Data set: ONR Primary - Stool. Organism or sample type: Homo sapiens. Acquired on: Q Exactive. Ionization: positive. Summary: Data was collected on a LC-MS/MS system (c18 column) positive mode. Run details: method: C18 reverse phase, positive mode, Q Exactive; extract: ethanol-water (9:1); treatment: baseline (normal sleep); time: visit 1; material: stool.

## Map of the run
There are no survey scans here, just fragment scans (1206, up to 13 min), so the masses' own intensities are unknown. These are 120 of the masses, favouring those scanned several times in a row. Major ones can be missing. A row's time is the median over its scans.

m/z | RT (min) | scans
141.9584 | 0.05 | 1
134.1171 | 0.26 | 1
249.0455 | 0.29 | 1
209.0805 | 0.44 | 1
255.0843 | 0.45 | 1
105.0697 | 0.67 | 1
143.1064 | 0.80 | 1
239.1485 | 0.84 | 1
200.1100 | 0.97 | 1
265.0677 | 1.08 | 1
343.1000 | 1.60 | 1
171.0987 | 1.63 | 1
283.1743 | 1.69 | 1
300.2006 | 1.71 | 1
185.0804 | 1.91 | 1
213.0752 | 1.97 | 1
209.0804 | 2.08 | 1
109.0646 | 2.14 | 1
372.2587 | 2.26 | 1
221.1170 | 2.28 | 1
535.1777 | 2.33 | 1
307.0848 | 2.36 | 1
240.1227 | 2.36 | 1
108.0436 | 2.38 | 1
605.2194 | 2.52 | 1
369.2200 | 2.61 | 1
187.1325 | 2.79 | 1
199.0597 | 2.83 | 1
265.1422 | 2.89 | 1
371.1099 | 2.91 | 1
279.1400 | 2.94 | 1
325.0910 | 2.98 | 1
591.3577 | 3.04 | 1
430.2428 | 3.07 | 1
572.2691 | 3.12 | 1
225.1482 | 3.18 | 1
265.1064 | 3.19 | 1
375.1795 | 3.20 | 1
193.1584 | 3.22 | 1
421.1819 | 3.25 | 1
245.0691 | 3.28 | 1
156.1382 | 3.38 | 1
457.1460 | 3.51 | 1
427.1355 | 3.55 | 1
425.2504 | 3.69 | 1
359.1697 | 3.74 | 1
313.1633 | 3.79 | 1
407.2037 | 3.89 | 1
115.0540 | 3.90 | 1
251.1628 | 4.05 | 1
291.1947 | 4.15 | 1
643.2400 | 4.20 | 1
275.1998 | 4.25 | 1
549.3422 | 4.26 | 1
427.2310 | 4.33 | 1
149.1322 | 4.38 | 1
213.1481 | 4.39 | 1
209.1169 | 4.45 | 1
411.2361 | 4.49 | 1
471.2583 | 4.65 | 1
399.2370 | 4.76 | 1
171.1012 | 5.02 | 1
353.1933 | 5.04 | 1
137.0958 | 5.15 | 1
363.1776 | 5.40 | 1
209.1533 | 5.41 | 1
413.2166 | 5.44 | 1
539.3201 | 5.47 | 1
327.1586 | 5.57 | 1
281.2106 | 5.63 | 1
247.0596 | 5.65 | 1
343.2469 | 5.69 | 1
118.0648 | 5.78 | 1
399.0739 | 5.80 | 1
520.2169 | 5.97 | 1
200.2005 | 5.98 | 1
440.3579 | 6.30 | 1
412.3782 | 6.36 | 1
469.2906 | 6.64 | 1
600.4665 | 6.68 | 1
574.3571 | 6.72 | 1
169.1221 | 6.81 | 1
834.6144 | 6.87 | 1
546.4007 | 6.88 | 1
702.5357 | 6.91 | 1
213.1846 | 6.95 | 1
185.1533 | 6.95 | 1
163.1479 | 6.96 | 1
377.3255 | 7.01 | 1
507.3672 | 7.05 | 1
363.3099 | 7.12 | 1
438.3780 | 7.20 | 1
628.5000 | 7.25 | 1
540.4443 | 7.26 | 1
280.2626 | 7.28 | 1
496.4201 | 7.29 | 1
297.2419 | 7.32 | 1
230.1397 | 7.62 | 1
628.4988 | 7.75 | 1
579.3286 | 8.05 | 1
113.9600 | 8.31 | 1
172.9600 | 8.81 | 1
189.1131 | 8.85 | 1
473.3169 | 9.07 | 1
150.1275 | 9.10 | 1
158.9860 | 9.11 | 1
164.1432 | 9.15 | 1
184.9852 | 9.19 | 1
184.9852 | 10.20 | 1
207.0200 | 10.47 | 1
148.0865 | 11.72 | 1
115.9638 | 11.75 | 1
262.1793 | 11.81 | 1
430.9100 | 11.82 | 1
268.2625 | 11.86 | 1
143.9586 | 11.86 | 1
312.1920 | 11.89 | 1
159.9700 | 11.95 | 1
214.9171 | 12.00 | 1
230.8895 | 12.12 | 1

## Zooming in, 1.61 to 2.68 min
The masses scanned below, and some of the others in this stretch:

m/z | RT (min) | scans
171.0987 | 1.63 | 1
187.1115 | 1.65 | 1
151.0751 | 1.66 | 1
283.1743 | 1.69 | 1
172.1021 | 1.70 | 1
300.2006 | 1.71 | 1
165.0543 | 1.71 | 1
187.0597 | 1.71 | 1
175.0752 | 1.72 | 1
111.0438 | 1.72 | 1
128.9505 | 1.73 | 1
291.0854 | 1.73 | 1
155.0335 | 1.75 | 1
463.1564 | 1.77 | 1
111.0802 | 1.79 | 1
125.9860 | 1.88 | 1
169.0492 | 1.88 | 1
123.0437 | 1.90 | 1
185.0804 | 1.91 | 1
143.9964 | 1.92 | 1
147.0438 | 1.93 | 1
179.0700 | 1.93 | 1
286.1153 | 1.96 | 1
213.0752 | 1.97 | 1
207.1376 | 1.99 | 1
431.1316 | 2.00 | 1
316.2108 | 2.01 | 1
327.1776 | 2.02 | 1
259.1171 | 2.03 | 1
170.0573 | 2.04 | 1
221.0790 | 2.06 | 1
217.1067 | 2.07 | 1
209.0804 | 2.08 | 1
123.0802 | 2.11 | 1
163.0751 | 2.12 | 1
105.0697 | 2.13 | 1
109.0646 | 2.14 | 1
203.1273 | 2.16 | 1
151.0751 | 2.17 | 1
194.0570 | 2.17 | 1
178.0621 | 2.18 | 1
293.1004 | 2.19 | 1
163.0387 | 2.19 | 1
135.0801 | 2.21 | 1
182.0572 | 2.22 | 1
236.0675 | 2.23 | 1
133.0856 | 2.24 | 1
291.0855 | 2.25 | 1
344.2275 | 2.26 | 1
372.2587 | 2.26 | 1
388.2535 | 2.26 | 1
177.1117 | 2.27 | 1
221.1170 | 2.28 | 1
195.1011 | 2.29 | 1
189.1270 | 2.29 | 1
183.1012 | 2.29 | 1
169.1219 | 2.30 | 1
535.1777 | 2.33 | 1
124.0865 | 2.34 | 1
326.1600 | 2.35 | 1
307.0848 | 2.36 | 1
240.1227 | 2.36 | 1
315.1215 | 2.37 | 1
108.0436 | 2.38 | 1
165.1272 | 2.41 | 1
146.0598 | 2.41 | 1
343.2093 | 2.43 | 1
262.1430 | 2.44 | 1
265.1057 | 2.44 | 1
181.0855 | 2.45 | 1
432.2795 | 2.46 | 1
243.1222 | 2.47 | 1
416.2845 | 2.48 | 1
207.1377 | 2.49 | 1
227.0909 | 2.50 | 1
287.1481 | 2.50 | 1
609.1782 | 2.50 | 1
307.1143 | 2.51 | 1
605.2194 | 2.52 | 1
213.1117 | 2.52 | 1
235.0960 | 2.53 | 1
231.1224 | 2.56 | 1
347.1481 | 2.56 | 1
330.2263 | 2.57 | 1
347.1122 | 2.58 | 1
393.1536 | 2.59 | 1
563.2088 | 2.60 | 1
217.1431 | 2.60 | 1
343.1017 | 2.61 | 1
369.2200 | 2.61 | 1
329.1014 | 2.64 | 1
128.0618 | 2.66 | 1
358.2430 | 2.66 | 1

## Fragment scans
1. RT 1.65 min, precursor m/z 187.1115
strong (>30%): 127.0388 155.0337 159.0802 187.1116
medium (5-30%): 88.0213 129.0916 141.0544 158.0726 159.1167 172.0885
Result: Best ion formula, uncertain: C13H15O+.

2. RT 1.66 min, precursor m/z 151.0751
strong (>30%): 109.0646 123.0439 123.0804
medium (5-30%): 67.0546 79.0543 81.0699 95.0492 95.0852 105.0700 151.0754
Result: Composition C9H11O2+; not identified further.
Fragment ions: 67.0546 C5H7+ loss of C4H4O2; 79.0543 C6H7+ loss of C3H4O2; 81.0699 C6H9+ loss of C3H2O2; 95.0492 C6H7O+ loss of C3H4O; 95.0852 C7H11+ loss of C2O2; 105.0700 C8H9+ loss of CH2O2; 109.0646 C7H9O+ loss of C2H2O; 123.0439 C7H7O2+ loss of C2H4; 123.0804 C8H11O+ loss of CO; 151.0754 C9H11O2+ precursor

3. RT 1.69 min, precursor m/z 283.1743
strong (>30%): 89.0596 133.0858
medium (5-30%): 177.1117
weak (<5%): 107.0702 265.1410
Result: Likely Hexaethylene glycol, OCCOCCOCCOCCOCCOCCO (C12H26O7, [M+H]+). Class: Organooxygen compounds.
Fragment ions: 89.0596 C4H9O2+ (piece *CCOCCO); 133.0858 C6H13O3+ (piece *CCOCCOCCO); 177.1117 C8H17O4+ (piece *CCOCCOCCOCCO)
Ranked candidates for C12H26O7 [M+H]+: Hexaethylene glycol, OCCOCCOCCOCCOCCOCCO: 83%; none of these: 17%

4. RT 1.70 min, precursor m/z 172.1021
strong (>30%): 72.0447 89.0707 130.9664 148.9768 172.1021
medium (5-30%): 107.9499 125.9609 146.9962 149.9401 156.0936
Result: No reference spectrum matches. Formula: undetermined.

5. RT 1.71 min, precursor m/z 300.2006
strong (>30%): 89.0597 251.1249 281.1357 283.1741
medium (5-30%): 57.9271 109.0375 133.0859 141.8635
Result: Elutes with scan 3, and the two masses fit one molecule, C12H26O7, as [M+H]+ there and [M+NH4]+ here. Likely Hexaethylene glycol, OCCOCCOCCOCCOCCOCCO (C12H26O7, [M+NH4]+). Class: Organooxygen compounds.
Fragment ions: 89.0597 C4H9O2+ (piece *CCOCCO); 133.0859 C6H13O3+ (piece *CCOCCOCCO); 283.1741 C12H27O7+ loss of NH3
Ranked candidates for C12H26O7 [M+NH4]+: Hexaethylene glycol, OCCOCCOCCOCCOCCOCCO: 78%; none of these: 22%

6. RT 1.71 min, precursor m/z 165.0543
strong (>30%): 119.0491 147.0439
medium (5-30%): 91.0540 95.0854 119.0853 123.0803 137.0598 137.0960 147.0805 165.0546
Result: Composition C9H9O3+; not identified further. Class: Cinnamic acids and derivatives.
Fragment ions: 91.0540 C7H7+ loss of C2H2O3; 119.0491 C8H7O+ loss of CH2O2; 137.0598 C8H9O2+ loss of CO; 147.0439 C9H7O2+ loss of H2O; 165.0546 C9H9O3+ precursor

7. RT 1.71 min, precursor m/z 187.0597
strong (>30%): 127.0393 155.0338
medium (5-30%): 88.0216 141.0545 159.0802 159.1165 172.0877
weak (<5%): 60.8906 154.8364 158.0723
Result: C8H11O5+; most likely C8H10O5 as [M+H]+. No structure assigned.
Fragment ions: 127.0393 C6H7O3+ loss of C2H4O2; 141.0545 C7H9O3+ loss of CH2O2; 155.0338 C7H7O4+ loss of CH4O
Ranked candidates for C8H10O5 [M+H]+: dimethyl (2Z,4E)-2-hydroxyhexa-2,4-dienedioate, COC(=O)C=CC=C(O)C(=O)OC: 5%; 4R-Talactone B, COC(=O)CC1=C(O)C(=O)OC1C: 5%; none of these: 90%

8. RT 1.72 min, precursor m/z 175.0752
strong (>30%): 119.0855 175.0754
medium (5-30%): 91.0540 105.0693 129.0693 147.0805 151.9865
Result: Composition C11H11O2+; not identified further.
Fragment ions: 91.0540 C7H7+ loss of C4H4O2; 105.0693 C8H9+ loss of C3H2O2; 119.0855 C9H11+ loss of C2O2; 129.0693 C10H9+ loss of CH2O2; 147.0805 C10H11O+ loss of CO; 175.0754 C11H11O2+ precursor

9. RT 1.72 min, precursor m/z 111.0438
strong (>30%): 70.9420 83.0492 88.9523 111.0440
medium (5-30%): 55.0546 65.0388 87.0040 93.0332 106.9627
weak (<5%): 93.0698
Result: C6H7O2+; most likely C6H6O2 as [M+H]+. No structure assigned. Much of the strong signal is not assigned to this ion.

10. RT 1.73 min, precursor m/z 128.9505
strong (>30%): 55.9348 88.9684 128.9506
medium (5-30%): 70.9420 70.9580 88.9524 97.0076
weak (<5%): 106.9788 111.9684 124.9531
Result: Reads as inorganic or metal-containing ion.

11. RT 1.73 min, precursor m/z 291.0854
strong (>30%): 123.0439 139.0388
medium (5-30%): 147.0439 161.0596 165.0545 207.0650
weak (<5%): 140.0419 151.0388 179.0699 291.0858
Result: C15H14O6, seen as [M+H]+. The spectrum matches epicatechin, Oc1cc(O)c2c(c1)OC(c1ccc(O)c(O)c1)C(O)C2 (MSI level 2). Could also be 3`,4,4`,5,7-Pentahydroxyflavan (Oc1cc(O)c2c(c1)OC(c1ccc(O)c(O)c1)CC2O). Class: Phenylpropanoids and polyketides / Flavonoids.
Fragment ions: 123.0439 C7H7O2+ loss of C8H8O4; 139.0388 C7H7O3+ loss of C8H8O3; 147.0439 C9H7O2+ loss of C6H8O4; 151.0388 C8H7O3+ loss of C7H8O3; 161.0596 C10H9O2+ loss of C5H6O4; 165.0545 C9H9O3+ loss of C6H6O3; 179.0699 C10H11O3+ loss of C5H4O3; 207.0650 C11H11O4+ loss of C4H4O2; 291.0858 C15H15O6+ precursor

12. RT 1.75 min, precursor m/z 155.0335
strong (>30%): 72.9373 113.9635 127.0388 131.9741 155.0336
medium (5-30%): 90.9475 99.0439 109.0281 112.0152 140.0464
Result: C7H7O4+; most likely C7H6O4 as [M+H]+. No structure assigned. Much of the strong signal is not assigned to this ion.

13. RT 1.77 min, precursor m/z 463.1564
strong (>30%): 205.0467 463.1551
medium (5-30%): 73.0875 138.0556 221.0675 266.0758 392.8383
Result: Best ion formula, uncertain: C21H28NaO10+.
Fragment ions: 205.0467 C9H10NaO4+; 266.0758 C11H15NaO6+•; 463.1551 C21H28NaO10+ precursor

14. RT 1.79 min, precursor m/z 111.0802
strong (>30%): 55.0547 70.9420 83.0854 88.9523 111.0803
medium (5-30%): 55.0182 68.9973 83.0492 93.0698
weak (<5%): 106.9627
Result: Composition C7H11O+; not identified further.

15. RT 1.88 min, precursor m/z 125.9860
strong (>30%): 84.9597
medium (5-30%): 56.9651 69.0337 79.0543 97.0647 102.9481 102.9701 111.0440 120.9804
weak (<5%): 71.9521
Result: Reads as inorganic or metal-containing ion.

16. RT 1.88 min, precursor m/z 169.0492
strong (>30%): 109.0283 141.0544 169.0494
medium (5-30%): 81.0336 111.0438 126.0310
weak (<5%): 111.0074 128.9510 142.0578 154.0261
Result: Composition C8H9O4+; not identified further.
Fragment ions: 81.0336 C5H5O+ loss of C3H4O3; 109.0283 C6H5O2+ loss of C2H4O2; 111.0074 C5H3O3+ loss of C3H6O; 111.0438 C6H7O2+ loss of C2H2O2; 126.0310 C6H6O3+•; 141.0544 C7H9O3+ loss of CO; 169.0494 C8H9O4+ precursor

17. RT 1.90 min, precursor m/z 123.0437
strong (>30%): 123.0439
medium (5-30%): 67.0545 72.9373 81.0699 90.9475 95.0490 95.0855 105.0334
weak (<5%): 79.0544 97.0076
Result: C7H7O2+; most likely C7H6O2 as [M+H]+. No structure assigned.
Fragment ions: 67.0545 C5H7+ loss of C2O2; 79.0544 C6H7+ loss of CO2; 95.0490 C6H7O+ loss of CO; 105.0334 C7H5O+ loss of H2O; 123.0439 C7H7O2+ precursor

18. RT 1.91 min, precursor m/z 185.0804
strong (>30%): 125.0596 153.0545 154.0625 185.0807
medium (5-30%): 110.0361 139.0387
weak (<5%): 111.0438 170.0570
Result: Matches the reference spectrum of 3,4,5-Trimethoxyphenol. Formula C9H12O4, ion [M+H]+, structure COc1cc(O)cc(OC)c1OC. Stereochemistry is not determined.
Fragment ions: 111.0438 C6H7O2+ loss of C3H6O2; 125.0596 C7H9O2+ loss of C2H4O2; 139.0387 C7H7O3+ loss of C2H6O; 153.0545 C8H9O3+ loss of CH4O; 154.0625 C8H10O3+•; 185.0807 C9H13O4+ precursor

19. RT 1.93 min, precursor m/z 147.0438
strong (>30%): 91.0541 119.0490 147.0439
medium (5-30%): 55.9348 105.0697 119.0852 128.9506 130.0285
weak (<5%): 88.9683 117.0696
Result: Composition C9H7O2+; not identified further. May be an in-source fragment.
Fragment ions: 91.0541 C7H7+ loss of C2O2; 119.0490 C8H7O+ loss of CO; 147.0439 C9H7O2+ precursor

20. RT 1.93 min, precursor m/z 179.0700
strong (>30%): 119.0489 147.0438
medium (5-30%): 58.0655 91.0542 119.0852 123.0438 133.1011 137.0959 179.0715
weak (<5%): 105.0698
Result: [M+H]+ of C10H10O3; best candidate, uncertain: Methyl 4-hydroxycinnamate, COC(=O)C=Cc1ccc(O)cc1. Class: Cinnamic acids and derivatives.
Fragment ions: 91.0542 C7H7+ loss of C3H4O3; 105.0698 C8H9+ loss of C2H2O3; 119.0489 C8H7O+ loss of C2H4O2; 123.0438 C7H7O2+ loss of C3H4O; 147.0438 C9H7O2+ loss of CH4O; 179.0715 C10H11O3+ precursor
Ranked candidates for C10H10O3 [M+H]+: Methyl 4-hydroxycinnamate, COC(=O)C=Cc1ccc(O)cc1: 65%; methyl (2E)-3-(3-hydroxyphenyl)acrylate, COC(=O)C=Cc1cccc(O)c1: 4%; none of these: 31%

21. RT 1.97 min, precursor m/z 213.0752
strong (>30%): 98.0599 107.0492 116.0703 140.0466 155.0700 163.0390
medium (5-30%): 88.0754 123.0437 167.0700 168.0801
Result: Likely Danielone, COc1cc(C(=O)CO)cc(OC)c1O (C10H12O5, [M+H]+). Class: Organooxygen compounds.
Fragment ions: 107.0492 C7H7O+ loss of C3H6O4; 123.0437 C7H7O2+ loss of C3H6O3; 140.0466 C7H8O3+•; 155.0700 C8H11O3+ (piece *c1cc(OC)c(O)c(OC)c1); 163.0390 C9H7O3+; 167.0700 C9H11O3+ loss of CH2O2
Ranked candidates for C10H12O5 [M+H]+: Danielone, COc1cc(C(=O)CO)cc(OC)c1O: 73%; none of these: 27%

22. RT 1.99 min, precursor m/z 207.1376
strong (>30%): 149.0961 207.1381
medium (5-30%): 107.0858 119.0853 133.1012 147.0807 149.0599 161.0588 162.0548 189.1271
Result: Composition C13H19O2+; not identified further.
Fragment ions: 107.0858 C8H11+ loss of C5H8O2; 119.0853 C9H11+ loss of C4H8O2; 133.1012 C10H13+ loss of C3H6O2; 147.0807 C10H11O+ loss of C3H8O; 149.0599 C9H9O2+ loss of C4H10; 149.0961 C10H13O+ loss of C3H6O; 189.1271 C13H17O+ loss of H2O; 207.1381 C13H19O2+ precursor
Ranked candidates for C13H18O2 [M+H]+: 4-Oxo-b-ionone, CC(=O)C=CC1=C(C)C(=O)CCC1(C)C: 16%; 3,5,5-trimethyl-4-[(E)-3-oxobut-1-enyl]cyclohex-2-en-1-one, CC(=O)C=CC1C(C)=CC(=O)CC1(C)C: 10%; none of these: 74%

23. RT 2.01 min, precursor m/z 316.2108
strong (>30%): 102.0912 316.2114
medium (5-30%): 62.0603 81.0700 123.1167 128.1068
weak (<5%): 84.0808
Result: C16H30NO5+; most likely C16H29NO5 as [M+H]+. No structure assigned. Class: Fatty Acyls.
Fragment ions: 62.0603 C2H8NO+; 81.0700 C6H9+; 102.0912 C5H12NO+; 123.1167 C9H15+ loss of C7H15NO5; 128.1068 C7H14NO+ loss of C9H16O4; 316.2114 C16H30NO5+ precursor
Ranked candidates for C16H29NO5 [M+H]+: COC(=O)CCC(=O)OCCN1C(C)(C)CC(O)CC1(C)C: 11%; CC1(C)CC(OC(=O)CCCC(=O)O)CC(C)(C)N1CCO (in silico): 3%; COC(=O)CCC(=O)OC1CC(C)(C)N(CCO)C(C)(C)C1 (in silico): 3%; none of these: 83%

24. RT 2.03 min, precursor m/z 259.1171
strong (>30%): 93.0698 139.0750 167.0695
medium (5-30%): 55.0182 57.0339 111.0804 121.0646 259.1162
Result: C12H19O6+; most likely C12H18O6 as [M+H]+. No structure assigned.
Fragment ions: 55.0182 C3H3O+; 57.0339 C3H5O+; 93.0698 C7H9+ loss of C5H10O6; 111.0804 C7H11O+ loss of C5H8O5; 121.0646 C8H9O+ loss of C4H10O5; 139.0750 C8H11O2+ loss of C4H8O4; 167.0695 C9H11O3+ loss of C3H8O3; 259.1162 C12H19O6+ precursor

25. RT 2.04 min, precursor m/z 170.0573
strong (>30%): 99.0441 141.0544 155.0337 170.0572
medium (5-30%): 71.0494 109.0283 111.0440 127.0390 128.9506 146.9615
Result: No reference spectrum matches. Formula: undetermined. Small ions: 155.0337 C7H7O4+, 141.0544 C7H9O3+, 127.0390 C6H7O3+, 111.0440 C6H7O2+, 109.0283 C6H5O2+, 99.0441 C5H7O2+, 71.0494 C4H7O+.

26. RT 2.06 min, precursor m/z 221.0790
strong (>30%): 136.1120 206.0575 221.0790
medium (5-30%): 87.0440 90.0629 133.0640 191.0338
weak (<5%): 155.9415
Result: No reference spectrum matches. Formula: undetermined. Small ions: 87.0440 C4H7O2+.

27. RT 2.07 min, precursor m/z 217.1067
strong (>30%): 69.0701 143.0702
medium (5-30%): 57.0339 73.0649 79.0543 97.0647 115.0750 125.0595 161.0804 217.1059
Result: Best ion formula, uncertain: C10H17O5+.
Fragment ions: 57.0339 C3H5O+ loss of C7H12O4; 69.0701 C5H9+ loss of C5H8O5; 73.0649 C4H9O+ loss of C6H8O4; 79.0543 C6H7+ loss of C4H10O5; 97.0647 C6H9O+ loss of C4H8O4; 115.0750 C6H11O2+ loss of C4H6O3; 125.0595 C7H9O2+ loss of C3H8O3; 143.0702 C7H11O3+ loss of C3H6O2; 161.0804 C7H13O4+ loss of C3H4O; 217.1059 C10H17O5+ precursor

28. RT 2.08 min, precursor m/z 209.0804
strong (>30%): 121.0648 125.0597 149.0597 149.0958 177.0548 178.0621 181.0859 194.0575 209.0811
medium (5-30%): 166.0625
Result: Composition C11H13O4+; not identified further.
Fragment ions: 121.0648 C8H9O+ loss of C3H4O3; 125.0597 C7H9O2+ loss of C4H4O2; 149.0597 C9H9O2+ loss of C2H4O2; 166.0625 C9H10O3+•; 177.0548 C10H9O3+ loss of CH4O; 178.0621 C10H10O3+•; 181.0859 C10H13O3+ loss of CO; 194.0575 C10H10O4+•; 209.0811 C11H13O4+ precursor

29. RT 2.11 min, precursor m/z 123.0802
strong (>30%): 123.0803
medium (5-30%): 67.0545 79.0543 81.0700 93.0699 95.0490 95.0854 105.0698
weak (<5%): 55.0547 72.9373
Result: Composition C8H11O+; not identified further.
Fragment ions: 55.0547 C4H7+ loss of C4H4O; 67.0545 C5H7+ loss of C3H4O; 79.0543 C6H7+ loss of C2H4O; 81.0700 C6H9+ loss of C2H2O; 93.0699 C7H9+ loss of CH2O; 95.0490 C6H7O+ loss of C2H4; 95.0854 C7H11+ loss of CO; 105.0698 C8H9+ loss of H2O; 123.0803 C8H11O+ precursor

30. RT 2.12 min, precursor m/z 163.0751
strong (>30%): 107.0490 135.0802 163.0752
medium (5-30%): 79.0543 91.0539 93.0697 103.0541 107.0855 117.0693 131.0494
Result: Composition C10H11O2+; not identified further.
Fragment ions: 79.0543 C6H7+ loss of C4H4O2; 91.0539 C7H7+ loss of C3H4O2; 93.0697 C7H9+ loss of C3H2O2; 103.0541 C8H7+ loss of C2H4O2; 107.0490 C7H7O+ loss of C3H4O; 107.0855 C8H11+ loss of C2O2; 117.0693 C9H9+ loss of CH2O2; 131.0494 C9H7O+ loss of CH4O; 135.0802 C9H11O+ loss of CO; 163.0752 C10H11O2+ precursor

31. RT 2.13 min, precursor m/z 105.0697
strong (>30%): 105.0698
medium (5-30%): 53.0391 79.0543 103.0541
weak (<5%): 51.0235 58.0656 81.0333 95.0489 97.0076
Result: Composition C8H9+; not identified further.
Fragment ions: 53.0391 C4H5+ loss of C4H4; 79.0543 C6H7+ loss of C2H2; 105.0698 C8H9+ precursor

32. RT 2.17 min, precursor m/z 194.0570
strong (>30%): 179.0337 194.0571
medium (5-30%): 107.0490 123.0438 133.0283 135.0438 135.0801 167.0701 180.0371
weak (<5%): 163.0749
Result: Reads as calcium adduct ion (CaC4H14N2O4+).

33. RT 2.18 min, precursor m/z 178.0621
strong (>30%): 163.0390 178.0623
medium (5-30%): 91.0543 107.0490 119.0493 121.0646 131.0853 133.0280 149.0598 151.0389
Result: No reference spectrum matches. Formula: undetermined. Small ions: 121.0646 C8H9O+, 107.0490 C7H7O+.

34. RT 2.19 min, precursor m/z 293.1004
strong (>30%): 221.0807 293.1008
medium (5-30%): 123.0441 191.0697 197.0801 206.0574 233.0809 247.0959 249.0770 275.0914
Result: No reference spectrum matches. Tentative formulas, best first: C15H17O6+ 0.88. If right, neutral C15H16O6, [M+H]+. Under C15H17O6+: assigned product ions: 275.0914 C15H15O5+, 247.0959 C14H15O4+, 233.0809 C13H13O4+, 221.0807 C12H13O4+, 197.0801 C10H13O4+, 191.0697 C11H11O3+, 123.0441 C7H7O2+. Mass differences fit H2O to 275.0914, CH2O2 to 247.0959, C2H4O2 to 233.0809.

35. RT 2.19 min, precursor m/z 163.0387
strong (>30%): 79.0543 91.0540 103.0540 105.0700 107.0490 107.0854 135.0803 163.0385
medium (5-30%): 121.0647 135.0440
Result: Composition C9H7O3+; not identified further.

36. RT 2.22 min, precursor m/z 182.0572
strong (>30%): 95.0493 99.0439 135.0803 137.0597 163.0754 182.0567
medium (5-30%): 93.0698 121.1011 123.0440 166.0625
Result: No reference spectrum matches. Formula: undetermined. Small ions: 137.0597 C8H9O2+, 123.0440 C7H7O2+, 99.0439 C5H7O2+.

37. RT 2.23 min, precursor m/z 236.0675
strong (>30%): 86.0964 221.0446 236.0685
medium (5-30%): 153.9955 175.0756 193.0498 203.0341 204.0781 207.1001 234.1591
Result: Best ion formula, uncertain: C13H11NNaO2+. Another ion of the same compound would help confirm this.
Fragment ions: 193.0498 C11H8NNaO+•; 221.0446 C12H8NNaO2+•; 236.0685 C13H11NNaO2+ precursor

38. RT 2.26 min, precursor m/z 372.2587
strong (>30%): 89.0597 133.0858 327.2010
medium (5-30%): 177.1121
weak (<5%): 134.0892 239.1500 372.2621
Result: C16H38NO8+; most likely C16H34O8 as [M+NH4]+. No structure assigned. Class: Organooxygen compounds.
Fragment ions: 89.0597 C4H9O2+; 133.0858 C6H13O3+; 177.1121 C8H17O4+; 327.2010 C14H31O8+ loss of C2H7N; 372.2621 C16H38NO8+ precursor
Ranked candidates for C16H34O8 [M+NH4]+: CCOCCOCCOCCOCCOCCOCCOCCO: 20%; none of these: 80%

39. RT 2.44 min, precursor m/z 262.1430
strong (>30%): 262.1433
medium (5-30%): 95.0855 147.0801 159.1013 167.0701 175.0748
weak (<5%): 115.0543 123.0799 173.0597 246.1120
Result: Composition C15H20NO3+; not identified further.
Fragment ions: 95.0855 C7H11+ loss of C8H9NO3; 115.0543 C9H7+ loss of C6H13NO3; 123.0799 C8H11O+ loss of C7H9NO2; 147.0801 C10H11O+ loss of C5H9NO2; 159.1013 C8H15O3+ loss of C7H5N; 167.0701 C9H11O3+ loss of C6H9N; 173.0597 C11H9O2+ loss of C4H11NO; 175.0748 C11H11O2+ loss of C4H9NO; 246.1120 C14H16NO3+ loss of CH4; 262.1433 C15H20NO3+ precursor

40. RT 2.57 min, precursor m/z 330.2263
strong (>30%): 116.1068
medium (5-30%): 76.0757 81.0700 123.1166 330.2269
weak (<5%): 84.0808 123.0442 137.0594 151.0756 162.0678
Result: C17H32NO5+; most likely C17H31NO5 as [M+H]+. No structure assigned.
Fragment ions: 76.0757 C3H10NO+; 81.0700 C6H9+; 116.1068 C6H14NO+; 123.1166 C9H15+; 330.2269 C17H32NO5+ precursor
Ranked candidates for C17H31NO5 [M+H]+: COCCN1C(C)(C)CC(OC(=O)CCCC(=O)O)CC1(C)C (in silico): 9%; COCCN1C(C)(C)CC(OC(=O)CCC(=O)OC)CC1(C)C (in silico): 6%; none of these: 85%

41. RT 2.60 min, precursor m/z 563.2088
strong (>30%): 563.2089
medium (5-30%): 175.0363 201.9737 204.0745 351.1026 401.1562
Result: Composition C26H36NaO12+; not identified further.
Fragment ions: 175.0363 C8H8NaO3+; 401.1562 C20H26NaO7+ loss of C6H10O5; 563.2089 C26H36NaO12+ precursor

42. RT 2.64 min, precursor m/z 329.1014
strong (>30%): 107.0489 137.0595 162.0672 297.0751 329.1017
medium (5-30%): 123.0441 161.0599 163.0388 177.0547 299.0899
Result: Composition C18H17O6+; not identified further.
Fragment ions: 107.0489 C7H7O+; 123.0441 C7H7O2+; 137.0595 C8H9O2+ loss of C10H8O4; 161.0599 C10H9O2+ loss of C8H8O4; 162.0672 C10H10O2+•; 163.0388 C9H7O3+ loss of C9H10O3; 177.0547 C10H9O3+ loss of C8H8O3; 297.0751 C17H13O5+ loss of CH4O; 329.1017 C18H17O6+ precursor

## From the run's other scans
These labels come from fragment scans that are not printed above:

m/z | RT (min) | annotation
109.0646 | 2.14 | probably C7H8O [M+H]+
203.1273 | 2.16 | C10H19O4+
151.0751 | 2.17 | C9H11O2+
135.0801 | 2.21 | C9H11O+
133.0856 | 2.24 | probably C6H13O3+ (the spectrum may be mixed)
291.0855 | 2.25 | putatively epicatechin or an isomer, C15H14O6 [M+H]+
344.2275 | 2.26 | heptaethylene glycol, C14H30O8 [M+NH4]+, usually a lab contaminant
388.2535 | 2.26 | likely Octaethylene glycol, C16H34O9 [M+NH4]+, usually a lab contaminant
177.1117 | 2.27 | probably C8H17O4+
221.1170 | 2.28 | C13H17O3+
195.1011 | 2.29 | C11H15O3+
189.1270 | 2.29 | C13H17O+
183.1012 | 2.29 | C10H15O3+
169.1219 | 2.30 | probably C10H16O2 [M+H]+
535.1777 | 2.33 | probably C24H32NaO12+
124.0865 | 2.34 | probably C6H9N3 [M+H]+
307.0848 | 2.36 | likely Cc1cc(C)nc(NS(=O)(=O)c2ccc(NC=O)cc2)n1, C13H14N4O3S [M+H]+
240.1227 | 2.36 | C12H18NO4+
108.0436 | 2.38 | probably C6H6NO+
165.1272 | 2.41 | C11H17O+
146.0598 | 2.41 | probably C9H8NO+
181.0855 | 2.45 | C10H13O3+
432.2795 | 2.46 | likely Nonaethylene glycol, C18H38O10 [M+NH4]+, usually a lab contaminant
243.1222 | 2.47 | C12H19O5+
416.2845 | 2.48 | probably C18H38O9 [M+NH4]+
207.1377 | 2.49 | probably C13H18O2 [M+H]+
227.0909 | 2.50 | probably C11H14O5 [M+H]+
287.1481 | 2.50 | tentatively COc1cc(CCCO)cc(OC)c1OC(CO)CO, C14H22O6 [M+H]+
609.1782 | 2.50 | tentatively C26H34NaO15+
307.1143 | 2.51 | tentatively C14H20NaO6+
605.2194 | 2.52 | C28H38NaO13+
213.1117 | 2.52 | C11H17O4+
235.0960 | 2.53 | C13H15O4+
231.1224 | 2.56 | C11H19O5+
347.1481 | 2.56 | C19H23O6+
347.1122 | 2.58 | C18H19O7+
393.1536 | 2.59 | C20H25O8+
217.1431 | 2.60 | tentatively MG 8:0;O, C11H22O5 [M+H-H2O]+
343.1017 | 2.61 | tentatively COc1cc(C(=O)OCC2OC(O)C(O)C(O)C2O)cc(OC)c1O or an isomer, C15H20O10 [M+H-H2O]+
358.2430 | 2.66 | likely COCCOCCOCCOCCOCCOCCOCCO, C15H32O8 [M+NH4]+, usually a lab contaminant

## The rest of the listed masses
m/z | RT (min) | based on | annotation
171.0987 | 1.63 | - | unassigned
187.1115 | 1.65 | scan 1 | tentatively C13H15O+
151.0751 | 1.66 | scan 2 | C9H11O2+
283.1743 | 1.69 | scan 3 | likely Hexaethylene glycol, C12H26O7 [M+H]+, usually a lab contaminant
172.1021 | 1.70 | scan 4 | unassigned
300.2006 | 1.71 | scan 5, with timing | probably [M+NH4]+ of the molecule that gives 283.1743 (likely Hexaethylene glycol), usually a lab contaminant
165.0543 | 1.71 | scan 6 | C9H9O3+
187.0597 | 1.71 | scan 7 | probably C8H10O5 [M+H]+
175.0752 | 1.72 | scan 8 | C11H11O2+
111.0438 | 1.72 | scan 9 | probably C6H6O2 [M+H]+ (the spectrum may be mixed)
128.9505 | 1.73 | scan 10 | probably an inorganic or metal-containing ion
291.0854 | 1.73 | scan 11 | putatively epicatechin or an isomer, C15H14O6 [M+H]+
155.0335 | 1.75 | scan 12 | probably C7H6O4 [M+H]+ (the spectrum may be mixed)
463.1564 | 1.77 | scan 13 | tentatively C21H28NaO10+
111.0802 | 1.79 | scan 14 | probably C7H11O+
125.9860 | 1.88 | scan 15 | probably an inorganic or metal-containing ion
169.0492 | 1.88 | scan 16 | C8H9O4+
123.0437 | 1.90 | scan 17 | probably C7H6O2 [M+H]+
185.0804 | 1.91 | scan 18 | putatively 3,4,5-Trimethoxyphenol, C9H12O4 [M+H]+
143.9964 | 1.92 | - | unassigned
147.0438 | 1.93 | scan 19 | C9H7O2+
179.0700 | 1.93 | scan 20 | tentatively Methyl 4-hydroxycinnamate, C10H10O3 [M+H]+
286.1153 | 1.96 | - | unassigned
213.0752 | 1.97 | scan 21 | likely Danielone, C10H12O5 [M+H]+
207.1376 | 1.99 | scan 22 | C13H19O2+
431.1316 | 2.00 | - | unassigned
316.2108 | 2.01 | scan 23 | probably C16H29NO5 [M+H]+
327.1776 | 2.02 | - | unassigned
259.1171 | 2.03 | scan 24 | probably C12H18O6 [M+H]+
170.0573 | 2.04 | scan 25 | unassigned
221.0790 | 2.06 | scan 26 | unassigned
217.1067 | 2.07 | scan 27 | tentatively C10H17O5+
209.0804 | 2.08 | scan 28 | C11H13O4+
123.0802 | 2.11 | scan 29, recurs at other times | C8H11O+ (perhaps background, or a peak's tail)
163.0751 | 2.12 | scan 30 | C10H11O2+
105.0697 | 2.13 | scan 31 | C8H9+
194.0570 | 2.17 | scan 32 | probably a calcium adduct ion
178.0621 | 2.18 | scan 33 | unassigned
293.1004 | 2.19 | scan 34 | unassigned
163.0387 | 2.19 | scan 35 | probably C9H7O3+
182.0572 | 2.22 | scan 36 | unassigned
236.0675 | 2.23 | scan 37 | tentatively C13H11NNaO2+
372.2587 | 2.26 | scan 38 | probably C16H34O8 [M+NH4]+
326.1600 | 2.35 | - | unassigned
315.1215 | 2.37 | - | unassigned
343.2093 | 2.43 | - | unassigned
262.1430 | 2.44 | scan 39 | C15H20NO3+
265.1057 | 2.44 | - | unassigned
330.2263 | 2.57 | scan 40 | probably C17H31NO5 [M+H]+
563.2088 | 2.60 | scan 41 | C26H36NaO12+
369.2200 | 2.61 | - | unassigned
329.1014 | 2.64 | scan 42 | C18H17O6+
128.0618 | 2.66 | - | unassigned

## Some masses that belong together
- At 1.69 min, 2 masses probably come from one molecule, likely Hexaethylene glycol (C12H26O7), usually a lab contaminant: 283.1743 [M+H]+ and 300.2006 [M+NH4]+.